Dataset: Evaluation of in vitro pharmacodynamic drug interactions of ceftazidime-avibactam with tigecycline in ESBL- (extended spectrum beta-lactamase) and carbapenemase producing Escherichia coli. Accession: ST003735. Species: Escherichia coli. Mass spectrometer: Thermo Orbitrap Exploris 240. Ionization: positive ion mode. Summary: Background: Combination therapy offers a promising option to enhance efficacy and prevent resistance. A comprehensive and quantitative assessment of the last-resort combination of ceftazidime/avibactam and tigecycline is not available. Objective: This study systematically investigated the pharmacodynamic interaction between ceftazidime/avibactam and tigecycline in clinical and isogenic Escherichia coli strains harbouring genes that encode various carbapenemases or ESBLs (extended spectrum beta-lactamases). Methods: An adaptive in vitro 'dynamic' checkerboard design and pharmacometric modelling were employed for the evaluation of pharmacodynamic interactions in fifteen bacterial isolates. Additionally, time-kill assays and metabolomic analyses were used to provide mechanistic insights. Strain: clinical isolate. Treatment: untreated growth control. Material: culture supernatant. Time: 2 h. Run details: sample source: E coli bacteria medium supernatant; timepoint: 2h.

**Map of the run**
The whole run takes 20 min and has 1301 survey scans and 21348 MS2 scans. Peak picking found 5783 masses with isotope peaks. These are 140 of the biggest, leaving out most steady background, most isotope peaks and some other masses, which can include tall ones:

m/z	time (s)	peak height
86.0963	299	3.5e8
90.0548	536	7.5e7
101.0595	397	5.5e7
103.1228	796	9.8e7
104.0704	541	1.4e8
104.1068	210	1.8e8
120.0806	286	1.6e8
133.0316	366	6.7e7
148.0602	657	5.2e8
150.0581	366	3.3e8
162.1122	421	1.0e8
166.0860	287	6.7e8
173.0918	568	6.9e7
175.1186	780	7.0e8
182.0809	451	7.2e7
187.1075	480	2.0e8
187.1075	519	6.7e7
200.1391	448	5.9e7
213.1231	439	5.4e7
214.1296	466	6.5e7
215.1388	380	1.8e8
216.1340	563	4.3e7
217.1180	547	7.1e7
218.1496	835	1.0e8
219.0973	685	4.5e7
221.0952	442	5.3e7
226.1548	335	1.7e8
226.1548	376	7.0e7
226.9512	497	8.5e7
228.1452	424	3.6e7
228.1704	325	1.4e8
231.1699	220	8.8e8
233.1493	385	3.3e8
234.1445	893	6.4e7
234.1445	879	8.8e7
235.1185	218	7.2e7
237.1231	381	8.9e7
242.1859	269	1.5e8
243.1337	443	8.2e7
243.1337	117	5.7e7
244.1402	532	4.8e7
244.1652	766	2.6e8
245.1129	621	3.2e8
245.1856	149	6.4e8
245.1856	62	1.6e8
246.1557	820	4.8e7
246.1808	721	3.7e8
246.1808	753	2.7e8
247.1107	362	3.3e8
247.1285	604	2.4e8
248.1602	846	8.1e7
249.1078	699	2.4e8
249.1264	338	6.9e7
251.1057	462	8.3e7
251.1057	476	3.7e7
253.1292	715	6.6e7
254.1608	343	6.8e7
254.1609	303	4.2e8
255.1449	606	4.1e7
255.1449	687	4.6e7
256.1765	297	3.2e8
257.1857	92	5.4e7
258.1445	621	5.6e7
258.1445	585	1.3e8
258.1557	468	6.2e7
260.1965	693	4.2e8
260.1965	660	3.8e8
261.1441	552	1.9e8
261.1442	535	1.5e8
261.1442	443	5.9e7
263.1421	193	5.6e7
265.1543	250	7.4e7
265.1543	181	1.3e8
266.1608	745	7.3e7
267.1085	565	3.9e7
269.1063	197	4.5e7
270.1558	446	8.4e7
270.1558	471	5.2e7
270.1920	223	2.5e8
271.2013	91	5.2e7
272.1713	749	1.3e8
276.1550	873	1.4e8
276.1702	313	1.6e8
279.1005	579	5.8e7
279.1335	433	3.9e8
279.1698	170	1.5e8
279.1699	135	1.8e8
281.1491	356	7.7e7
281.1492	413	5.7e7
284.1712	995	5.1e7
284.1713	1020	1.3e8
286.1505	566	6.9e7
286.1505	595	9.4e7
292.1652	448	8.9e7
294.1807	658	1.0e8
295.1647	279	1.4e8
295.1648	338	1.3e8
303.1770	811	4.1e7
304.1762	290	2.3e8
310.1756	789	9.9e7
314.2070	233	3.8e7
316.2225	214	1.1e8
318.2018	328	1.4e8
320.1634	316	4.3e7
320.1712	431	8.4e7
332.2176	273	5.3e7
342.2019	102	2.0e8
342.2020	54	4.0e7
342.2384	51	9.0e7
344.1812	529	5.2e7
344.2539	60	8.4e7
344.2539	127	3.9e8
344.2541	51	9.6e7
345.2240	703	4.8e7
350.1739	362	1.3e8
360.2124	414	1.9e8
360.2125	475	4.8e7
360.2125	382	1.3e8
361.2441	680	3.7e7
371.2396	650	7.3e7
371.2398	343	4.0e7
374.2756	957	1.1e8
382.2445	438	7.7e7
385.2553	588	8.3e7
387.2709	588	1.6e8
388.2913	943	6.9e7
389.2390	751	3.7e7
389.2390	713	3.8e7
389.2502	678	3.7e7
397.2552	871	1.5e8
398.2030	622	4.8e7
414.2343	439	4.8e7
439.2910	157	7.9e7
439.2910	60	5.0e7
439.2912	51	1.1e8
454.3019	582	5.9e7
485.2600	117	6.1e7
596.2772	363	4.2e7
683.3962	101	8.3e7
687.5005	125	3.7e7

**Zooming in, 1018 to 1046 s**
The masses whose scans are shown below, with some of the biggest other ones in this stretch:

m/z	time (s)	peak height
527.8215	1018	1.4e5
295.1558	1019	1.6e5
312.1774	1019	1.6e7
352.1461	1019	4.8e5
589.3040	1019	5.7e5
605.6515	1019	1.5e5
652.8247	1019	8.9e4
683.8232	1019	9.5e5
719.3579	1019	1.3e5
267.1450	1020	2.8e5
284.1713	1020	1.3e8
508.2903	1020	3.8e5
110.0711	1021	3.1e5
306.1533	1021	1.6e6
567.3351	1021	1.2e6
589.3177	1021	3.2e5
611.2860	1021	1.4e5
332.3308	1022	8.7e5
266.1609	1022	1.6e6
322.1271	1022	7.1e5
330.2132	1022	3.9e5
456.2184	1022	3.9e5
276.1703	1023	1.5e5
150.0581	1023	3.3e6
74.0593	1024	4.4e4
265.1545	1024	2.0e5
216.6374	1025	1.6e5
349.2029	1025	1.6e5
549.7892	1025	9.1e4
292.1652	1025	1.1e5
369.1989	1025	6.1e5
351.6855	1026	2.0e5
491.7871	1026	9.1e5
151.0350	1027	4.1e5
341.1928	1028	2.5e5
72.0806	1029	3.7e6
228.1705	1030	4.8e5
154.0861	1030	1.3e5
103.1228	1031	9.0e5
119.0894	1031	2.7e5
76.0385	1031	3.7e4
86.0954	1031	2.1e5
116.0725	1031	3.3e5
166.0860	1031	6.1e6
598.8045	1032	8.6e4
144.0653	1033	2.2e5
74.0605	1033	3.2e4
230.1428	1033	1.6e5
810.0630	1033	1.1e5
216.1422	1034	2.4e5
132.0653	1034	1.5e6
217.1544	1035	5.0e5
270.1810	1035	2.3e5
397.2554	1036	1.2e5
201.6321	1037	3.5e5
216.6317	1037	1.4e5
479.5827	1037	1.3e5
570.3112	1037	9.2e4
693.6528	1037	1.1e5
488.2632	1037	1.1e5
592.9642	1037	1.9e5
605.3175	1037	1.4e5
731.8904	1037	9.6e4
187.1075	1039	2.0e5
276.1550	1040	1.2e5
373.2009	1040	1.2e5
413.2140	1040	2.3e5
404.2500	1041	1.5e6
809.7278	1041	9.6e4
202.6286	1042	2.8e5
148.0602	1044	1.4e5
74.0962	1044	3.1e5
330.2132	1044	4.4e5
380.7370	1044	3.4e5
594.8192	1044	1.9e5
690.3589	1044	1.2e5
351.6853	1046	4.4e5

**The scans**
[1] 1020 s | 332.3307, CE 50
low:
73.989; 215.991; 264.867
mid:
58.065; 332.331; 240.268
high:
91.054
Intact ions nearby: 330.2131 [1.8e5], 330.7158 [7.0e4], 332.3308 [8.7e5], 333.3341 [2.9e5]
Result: Benzyl-dimethyl-tetradecylammonium, CCCCCCCCCCCCCC[N+](C)(C)Cc1ccccc1 or a close isomer (C23H42N, [M]+). Confidence 0.96. Likely class: Benzene and substituted derivatives.
Peaks:
- 58.065: C3H8N+
- 91.054: C7H7+
- 240.268: C16H34N+ (C7H8 lost)
- 332.331: precursor

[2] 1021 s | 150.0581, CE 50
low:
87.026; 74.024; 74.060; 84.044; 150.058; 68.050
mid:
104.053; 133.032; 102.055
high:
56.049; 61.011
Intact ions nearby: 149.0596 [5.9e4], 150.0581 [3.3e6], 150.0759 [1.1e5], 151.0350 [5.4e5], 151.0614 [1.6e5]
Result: Putatively Methionine (C5H11NO2S, [M+H]+): C(CSC)C(N)C(=O)O.
Peaks:
- 56.049: C3H6N+ (C2H6O2S lost)
- 61.011: C2H5S+ (C3H7NO2 lost)
- 74.024: C2H4NO2+ (C3H8S lost)
- 74.060: C3H8NO+ (C2H4OS lost)
- 84.044: C4H6NO+
- 87.026: C4H7S+ (CH5NO2 lost)
- 102.055: C4H8NO2+ (CH4S lost)
- 104.053: C4H10NS+ (CH2O2 lost)
- 133.032: C5H9O2S+ (NH3 lost)
- 150.058: precursor

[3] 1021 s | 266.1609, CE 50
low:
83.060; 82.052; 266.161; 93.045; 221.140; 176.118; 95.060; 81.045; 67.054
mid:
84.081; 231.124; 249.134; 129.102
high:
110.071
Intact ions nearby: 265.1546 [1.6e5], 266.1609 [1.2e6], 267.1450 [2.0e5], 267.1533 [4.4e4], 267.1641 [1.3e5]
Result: Composition C12H20N5O2+; not identified further. Confidence 0.95.
Peaks:
- 81.045: C4H5N2+
- 83.060: C4H7N2+
- 84.081: C5H10N+
- 93.045: C5H5N2+
- 95.060: C5H7N2+
- 110.071: C5H8N3+
- 129.102: C6H13N2O+
- 176.118: C10H14N3+ (C2H6N2O2 lost)
- 231.124: C12H15N4O+ (H2O + NH3 lost)
- 249.134: C12H17N4O2+ (NH3 lost)
- 266.161: precursor

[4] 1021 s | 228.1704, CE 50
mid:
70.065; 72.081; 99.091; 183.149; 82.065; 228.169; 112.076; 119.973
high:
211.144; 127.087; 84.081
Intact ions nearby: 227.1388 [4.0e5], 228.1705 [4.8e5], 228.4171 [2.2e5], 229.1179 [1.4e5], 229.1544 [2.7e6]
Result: Composition C11H22N3O2+; not identified further. Confidence 0.97.
Peaks:
- 70.065: C4H8N+
- 72.081: C4H10N+
- 82.065: C5H8N+
- 84.081: C5H10N+
- 99.091: C5H11N2+
- 112.076: C6H10NO+
- 127.087: C6H11N2O+
- 183.149: C10H19N2O+ (CH3NO lost)
- 211.144: C11H19N2O2+ (NH3 lost)
- 228.169: precursor

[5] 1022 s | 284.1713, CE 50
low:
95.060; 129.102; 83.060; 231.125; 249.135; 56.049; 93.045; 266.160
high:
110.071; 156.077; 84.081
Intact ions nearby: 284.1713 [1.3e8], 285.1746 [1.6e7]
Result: Likely lysylhistidine, NCCCCC(N)C(=O)NC(Cc1cnc[nH]1)C(=O)O or a close isomer (C12H21N5O3, [M+H]+). Confidence 0.72.
Peaks:
- 83.060: C4H7N2+
- 84.081: C5H10N+
- 95.060: C5H7N2+
- 110.071: C5H8N3+
- 129.102: C6H13N2O+
- 156.077: C6H10N3O2+

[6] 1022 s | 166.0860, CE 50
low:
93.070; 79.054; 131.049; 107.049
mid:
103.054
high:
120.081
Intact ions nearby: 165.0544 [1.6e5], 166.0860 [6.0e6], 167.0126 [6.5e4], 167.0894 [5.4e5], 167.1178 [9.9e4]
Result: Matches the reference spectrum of Phenylalanine. Formula C9H11NO2, ion [M+H]+, structure C(N)(Cc1ccccc1)C(=O)O.
Peaks:
- 79.054: C6H7+ (C3H5NO2 lost)
- 93.070: C7H9+ (C2H3NO2 lost)
- 103.054: C8H7+ (CH5NO2 lost)
- 107.049: C7H7O+ (C2H5NO lost)
- 120.081: C8H10N+ (CH2O2 lost)
- 131.049: C9H7O+ (H2O + NH3 lost)

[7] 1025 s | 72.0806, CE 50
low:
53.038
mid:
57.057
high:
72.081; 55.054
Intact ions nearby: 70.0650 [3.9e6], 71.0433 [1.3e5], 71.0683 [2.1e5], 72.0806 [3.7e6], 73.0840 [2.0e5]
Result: Composition C4H10N+; not identified further. May be an in-source fragment. Confidence 1.00.
Peaks:
- 55.054: C4H7+ (NH3 lost)
- 72.081: precursor

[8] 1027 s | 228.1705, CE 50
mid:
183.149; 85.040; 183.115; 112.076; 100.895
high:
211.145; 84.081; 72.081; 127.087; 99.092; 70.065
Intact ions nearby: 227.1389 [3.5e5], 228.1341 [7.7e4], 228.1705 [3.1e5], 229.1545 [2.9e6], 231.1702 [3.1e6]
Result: Composition C11H22N3O2+; not identified further. Confidence 0.97.
Peaks:
- 70.065: C4H8N+
- 72.081: C4H10N+
- 84.081: C5H10N+
- 85.040: C3H5N2O+
- 99.092: C5H11N2+
- 112.076: C6H10NO+
- 127.087: C6H11N2O+
- 183.149: C10H19N2O+ (CH3NO lost)

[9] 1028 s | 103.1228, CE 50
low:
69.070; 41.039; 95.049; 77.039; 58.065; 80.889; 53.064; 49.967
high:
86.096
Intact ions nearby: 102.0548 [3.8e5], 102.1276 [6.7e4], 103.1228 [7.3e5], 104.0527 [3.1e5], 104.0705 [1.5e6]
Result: Likely Cadaverine, NCCCCCN (C5H14N2, [M+H]+). Confidence 0.85. Likely class: Organonitrogen compounds.
Possible structures for C5H14N2 [M+H]+ (probability):
- Cadaverine, NCCCCCN: 0.85
- none of these: 0.15
Peaks:
- 41.039: C3H5+
- 86.096: C5H12N+ (NH3 lost)

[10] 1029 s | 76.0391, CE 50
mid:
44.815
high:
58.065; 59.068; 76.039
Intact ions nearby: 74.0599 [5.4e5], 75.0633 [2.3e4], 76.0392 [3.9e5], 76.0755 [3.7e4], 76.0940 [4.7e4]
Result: Best ion formula, uncertain: C2H6NO2+. Much of the strong signal is not assigned to this ion.

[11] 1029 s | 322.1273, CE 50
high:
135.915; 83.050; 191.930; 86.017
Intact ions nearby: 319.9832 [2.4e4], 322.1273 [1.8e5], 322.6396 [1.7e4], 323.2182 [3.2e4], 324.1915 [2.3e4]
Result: Appears at about the same time as scan 5, and the two masses fit one molecule, C12H21N5O3, as [M+H]+ there and [M+K]+ here. So this ion is probably C12H21KN5O3+.

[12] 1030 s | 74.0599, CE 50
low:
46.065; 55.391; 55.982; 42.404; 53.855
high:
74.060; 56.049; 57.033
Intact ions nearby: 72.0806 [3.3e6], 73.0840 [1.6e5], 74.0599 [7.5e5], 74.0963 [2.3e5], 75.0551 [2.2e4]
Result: Likely formula C3H7NO ([M+H]+, ion C3H8NO+). Confidence 0.89.
Possible structures for C3H7NO [M+H]+ (probability):
- Aminoacetone, CC(=O)CN: 0.39
- Propanamide, CCC(N)=O: 0.09
- 2-aminoprop-2-en-1-ol, C=C(N)CO: 0.03
- none of these: 0.49
Peaks:
- 46.065: C2H8N+ (CO lost)
- 56.049: C3H6N+ (H2O lost)
- 57.033: C3H5O+ (NH3 lost)
- 74.060: precursor

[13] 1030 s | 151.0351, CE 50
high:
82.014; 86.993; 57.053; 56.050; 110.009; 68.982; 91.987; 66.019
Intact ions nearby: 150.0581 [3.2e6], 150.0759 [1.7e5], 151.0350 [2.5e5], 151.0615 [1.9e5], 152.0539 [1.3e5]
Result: Reads as magnesium adduct ion (MgC5H7N2O2+). Confidence 0.52. The spectrum may be mixed.

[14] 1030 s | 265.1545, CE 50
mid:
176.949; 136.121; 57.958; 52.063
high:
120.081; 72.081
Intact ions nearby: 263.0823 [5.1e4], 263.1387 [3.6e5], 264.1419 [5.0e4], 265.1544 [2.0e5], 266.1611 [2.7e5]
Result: Likely formula C14H20N2O3 ([M+H]+, ion C14H21N2O3+). Confidence 0.80.
Possible structures for C14H20N2O3 [M+H]+ (probability):
- Valylphenylalanine, CC(C)C(N)C(=O)NC(Cc1ccccc1)C(=O)O: 0.20
- Phenylalanylvaline, CC(C)C(NC(=O)C(N)Cc1ccccc1)C(=O)O: 0.08
- none of these: 0.72
Peaks:
- 72.081: C4H10N+
- 120.081: C8H10N+

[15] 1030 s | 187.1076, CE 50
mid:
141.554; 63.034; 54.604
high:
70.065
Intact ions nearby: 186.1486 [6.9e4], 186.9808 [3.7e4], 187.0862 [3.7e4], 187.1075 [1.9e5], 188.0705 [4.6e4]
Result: Composition C8H15N2O3+; not identified further. Confidence 0.98.
Possible structures for C8H14N2O3 [M+H]+ (probability):
- Alanyl-proline, CC(N)C(=O)N1CCCC1C(=O)O: 0.06
- Methyl prolylglycinate, COC(=O)CNC(=O)C1CCCN1: 0.06
- none of these: 0.88
Peaks:
- 70.065: C4H8N+

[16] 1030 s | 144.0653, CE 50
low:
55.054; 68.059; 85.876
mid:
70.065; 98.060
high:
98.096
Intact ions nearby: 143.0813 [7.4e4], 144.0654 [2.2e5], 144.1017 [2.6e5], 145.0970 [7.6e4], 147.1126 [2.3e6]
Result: Likely formula C6H9NO3 ([M+H]+, ion C6H10NO3+). Much of the strong signal is not assigned to this ion. The spectrum may be mixed.

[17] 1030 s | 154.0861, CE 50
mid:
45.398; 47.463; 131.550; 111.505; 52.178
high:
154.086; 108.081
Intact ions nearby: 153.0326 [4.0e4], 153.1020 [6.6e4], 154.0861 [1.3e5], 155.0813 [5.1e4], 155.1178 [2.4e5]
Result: Composition C8H12NO2+; not identified further. This scan alone may not settle the call.

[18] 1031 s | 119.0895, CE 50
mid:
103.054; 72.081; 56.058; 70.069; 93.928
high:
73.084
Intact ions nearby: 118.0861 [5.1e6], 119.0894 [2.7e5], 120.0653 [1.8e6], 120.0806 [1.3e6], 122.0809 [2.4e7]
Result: Precursor loses CH2O2 to 73.084.

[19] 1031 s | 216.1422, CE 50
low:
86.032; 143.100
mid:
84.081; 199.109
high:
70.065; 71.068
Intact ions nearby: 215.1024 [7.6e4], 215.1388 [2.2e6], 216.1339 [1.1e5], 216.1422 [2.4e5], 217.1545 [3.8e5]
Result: Likely formula C10H18N2O3 ([M+H]+, ion C10H19N2O3+). What was isolated is the M+1 isotope of that ion. Confidence 0.93.

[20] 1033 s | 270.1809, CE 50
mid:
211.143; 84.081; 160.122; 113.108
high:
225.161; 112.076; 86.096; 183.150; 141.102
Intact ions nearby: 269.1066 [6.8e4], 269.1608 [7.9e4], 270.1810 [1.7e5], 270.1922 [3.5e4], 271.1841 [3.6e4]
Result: Composition C13H24N3O3+; not identified further. Confidence 0.94.
Peaks:
- 84.081: C5H10N+
- 86.096: C5H12N+
- 112.076: C6H10NO+
- 113.108: C6H13N2+
- 141.102: C7H13N2O+
- 183.150: C10H19N2O+ (C3H5NO2 lost)
- 211.143: C11H19N2O2+ (C2H5NO lost)

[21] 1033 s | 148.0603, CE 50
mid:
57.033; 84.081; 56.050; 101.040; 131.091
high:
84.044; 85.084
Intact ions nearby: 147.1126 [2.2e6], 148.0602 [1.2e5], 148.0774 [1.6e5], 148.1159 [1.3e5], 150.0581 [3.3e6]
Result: Likely glutamic acid, NC(CCC(=O)O)C(=O)O (C5H9NO4, [M+H]+). The spectrum may be mixed.

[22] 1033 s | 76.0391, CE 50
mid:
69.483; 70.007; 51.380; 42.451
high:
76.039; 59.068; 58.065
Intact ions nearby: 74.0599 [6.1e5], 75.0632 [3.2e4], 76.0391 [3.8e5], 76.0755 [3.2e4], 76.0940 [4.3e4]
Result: Best ion formula, uncertain: C2H6NO2+. Much of the strong signal is not assigned to this ion.

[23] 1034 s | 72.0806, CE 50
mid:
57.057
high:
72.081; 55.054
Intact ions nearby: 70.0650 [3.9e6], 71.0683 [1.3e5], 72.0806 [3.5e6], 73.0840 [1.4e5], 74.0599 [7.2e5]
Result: Composition C4H10N+; not identified further. May be an in-source fragment. Confidence 1.00.
Peaks:
- 55.054: C4H7+ (NH3 lost)
- 72.081: precursor

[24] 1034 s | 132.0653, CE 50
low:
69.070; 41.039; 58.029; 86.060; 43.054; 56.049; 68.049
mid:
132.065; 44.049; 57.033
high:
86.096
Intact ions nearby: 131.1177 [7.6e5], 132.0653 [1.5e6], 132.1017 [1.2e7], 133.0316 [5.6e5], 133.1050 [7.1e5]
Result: Composition C5H10NO3+; not identified further. Much of the strong signal is not assigned to this ion. The spectrum may be mixed.

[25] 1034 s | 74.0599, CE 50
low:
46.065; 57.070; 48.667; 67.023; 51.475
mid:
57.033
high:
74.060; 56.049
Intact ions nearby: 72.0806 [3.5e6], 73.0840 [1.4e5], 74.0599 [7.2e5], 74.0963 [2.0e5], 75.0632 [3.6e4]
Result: Likely formula C3H7NO ([M+H]+, ion C3H8NO+). Confidence 0.89.
Possible structures for C3H7NO [M+H]+ (probability):
- Aminoacetone, CC(=O)CN: 0.39
- Propanamide, CCC(N)=O: 0.09
- 2-aminoprop-2-en-1-ol, C=C(N)CO: 0.03
- none of these: 0.49
Peaks:
- 46.065: C2H8N+ (CO lost)
- 56.049: C3H6N+ (H2O lost)
- 57.033: C3H5O+ (NH3 lost)
- 74.060: precursor

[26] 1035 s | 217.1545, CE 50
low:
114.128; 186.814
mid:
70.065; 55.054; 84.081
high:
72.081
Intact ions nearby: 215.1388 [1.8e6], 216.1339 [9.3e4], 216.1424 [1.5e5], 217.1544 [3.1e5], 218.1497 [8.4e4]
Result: Likely formula C10H20N2O3 ([M+H]+, ion C10H21N2O3+). Confidence 0.87.
Possible structures for C10H20N2O3 [M+H]+ (probability):
- Valylvaline, CC(C)C(N)C(=O)NC(C(=O)O)C(C)C: 0.13
- none of these: 0.87
Peaks:
- 55.054: C4H7+
- 70.065: C4H8N+
- 72.081: C4H10N+
- 84.081: C5H10N+
- 114.128: C7H16N+

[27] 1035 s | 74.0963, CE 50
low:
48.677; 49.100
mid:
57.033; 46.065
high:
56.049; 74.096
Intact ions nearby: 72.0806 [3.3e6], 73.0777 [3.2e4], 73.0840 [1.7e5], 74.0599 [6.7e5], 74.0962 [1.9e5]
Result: Best ion formula, uncertain: C4H12N+. The spectrum may be mixed.

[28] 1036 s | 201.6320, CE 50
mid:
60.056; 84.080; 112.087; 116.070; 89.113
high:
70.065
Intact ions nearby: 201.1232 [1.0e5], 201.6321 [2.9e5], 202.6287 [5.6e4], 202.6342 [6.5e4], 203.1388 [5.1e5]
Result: No annotation.

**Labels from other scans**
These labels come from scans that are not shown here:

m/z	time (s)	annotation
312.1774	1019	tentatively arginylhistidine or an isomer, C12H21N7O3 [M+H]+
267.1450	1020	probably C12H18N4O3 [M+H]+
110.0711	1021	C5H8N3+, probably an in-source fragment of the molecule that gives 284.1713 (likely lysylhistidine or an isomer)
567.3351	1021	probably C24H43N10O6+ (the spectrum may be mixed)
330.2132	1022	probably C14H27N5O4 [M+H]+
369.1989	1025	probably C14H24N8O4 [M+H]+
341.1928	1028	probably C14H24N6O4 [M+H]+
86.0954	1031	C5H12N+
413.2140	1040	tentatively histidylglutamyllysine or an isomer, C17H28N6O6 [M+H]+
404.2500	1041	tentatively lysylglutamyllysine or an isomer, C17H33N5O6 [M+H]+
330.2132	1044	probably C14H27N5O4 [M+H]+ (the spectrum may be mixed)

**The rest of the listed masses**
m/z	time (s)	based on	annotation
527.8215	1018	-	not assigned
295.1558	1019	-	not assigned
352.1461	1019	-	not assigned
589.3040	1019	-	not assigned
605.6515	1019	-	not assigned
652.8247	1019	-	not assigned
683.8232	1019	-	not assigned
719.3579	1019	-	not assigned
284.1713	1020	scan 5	likely lysylhistidine or an isomer, C12H21N5O3 [M+H]+
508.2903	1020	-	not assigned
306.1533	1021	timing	probably [M+Na]+ of the molecule that gives 284.1713 (likely lysylhistidine or an isomer)
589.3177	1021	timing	probably [2M+Na]+ of the molecule that gives 284.1713 (likely lysylhistidine or an isomer)
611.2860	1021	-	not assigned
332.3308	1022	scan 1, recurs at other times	Benzyl-dimethyl-tetradecylammonium or an isomer, C23H42N [M]+, usually a lab contaminant (perhaps background, or a peak's tail)
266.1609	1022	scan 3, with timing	probably [M+H-H2O]+ of the molecule that gives 284.1713 (likely lysylhistidine or an isomer)
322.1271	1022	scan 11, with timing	probably [M+K]+ of the molecule that gives 284.1713 (likely lysylhistidine or an isomer)
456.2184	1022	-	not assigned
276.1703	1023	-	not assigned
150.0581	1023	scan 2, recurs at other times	putatively Methionine, C5H11NO2S [M+H]+ (perhaps background, or a peak's tail)
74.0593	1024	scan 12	probably C3H7NO [M+H]+
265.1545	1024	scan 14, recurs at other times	probably C14H20N2O3 [M+H]+ (perhaps background, or a peak's tail)
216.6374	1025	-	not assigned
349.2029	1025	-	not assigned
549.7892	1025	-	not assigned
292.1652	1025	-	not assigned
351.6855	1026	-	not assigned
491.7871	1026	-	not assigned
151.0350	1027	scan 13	probably a magnesium adduct ion
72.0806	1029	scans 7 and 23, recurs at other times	C4H10N+ (perhaps background, or a peak's tail)
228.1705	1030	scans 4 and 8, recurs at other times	C11H22N3O2+ (perhaps background, or a peak's tail)
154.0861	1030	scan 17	probably C8H12NO2+
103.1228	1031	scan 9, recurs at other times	likely Cadaverine, C5H14N2 [M+H]+ (perhaps background, or a peak's tail)
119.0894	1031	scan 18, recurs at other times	not assigned (perhaps background, or a peak's tail)
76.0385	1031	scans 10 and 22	tentatively C2H6NO2+ (the spectrum may be mixed)
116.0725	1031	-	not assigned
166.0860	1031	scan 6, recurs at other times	putatively Phenylalanine, C9H11NO2 [M+H]+ (perhaps background, or a peak's tail)
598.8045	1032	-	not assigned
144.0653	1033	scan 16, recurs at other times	probably C6H9NO3 [M+H]+ (the spectrum may be mixed) (perhaps background, or a peak's tail)
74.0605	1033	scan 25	probably C3H7NO [M+H]+
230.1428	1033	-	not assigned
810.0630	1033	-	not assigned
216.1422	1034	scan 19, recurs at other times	perhaps an isotope peak of C10H19N2O3+ (perhaps background, or a peak's tail)
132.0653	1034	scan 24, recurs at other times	probably C5H10NO3+ (the spectrum may be mixed) (perhaps background, or a peak's tail)
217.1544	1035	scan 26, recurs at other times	probably C10H20N2O3 [M+H]+ (perhaps background, or a peak's tail)
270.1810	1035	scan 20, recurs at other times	C13H24N3O3+ (perhaps background, or a peak's tail)
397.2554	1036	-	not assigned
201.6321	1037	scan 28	not assigned
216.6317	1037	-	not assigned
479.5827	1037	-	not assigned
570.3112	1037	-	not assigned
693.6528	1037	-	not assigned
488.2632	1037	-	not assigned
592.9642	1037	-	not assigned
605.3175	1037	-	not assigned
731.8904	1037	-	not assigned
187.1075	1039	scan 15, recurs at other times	C8H15N2O3+ (perhaps background, or a peak's tail)
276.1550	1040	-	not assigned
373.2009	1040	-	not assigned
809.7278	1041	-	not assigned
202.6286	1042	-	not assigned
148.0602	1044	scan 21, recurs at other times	likely glutamic acid, C5H9NO4 [M+H]+ (the spectrum may be mixed) (perhaps background, or a peak's tail)
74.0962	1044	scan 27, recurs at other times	tentatively C4H12N+ (the spectrum may be mixed) (perhaps background, or a peak's tail)
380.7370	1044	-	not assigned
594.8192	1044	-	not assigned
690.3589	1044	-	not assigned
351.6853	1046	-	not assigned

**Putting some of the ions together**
- At 1020 s, 6 masses probably come from one molecule, likely lysylhistidine or an isomer (C12H21N5O3): 284.1713 [M+H]+, 306.1533 [M+Na]+, 322.1271 [M+K]+, 266.1609 [M+H-H2O]+, 589.3177 [2M+Na]+ and 110.0711 fragment.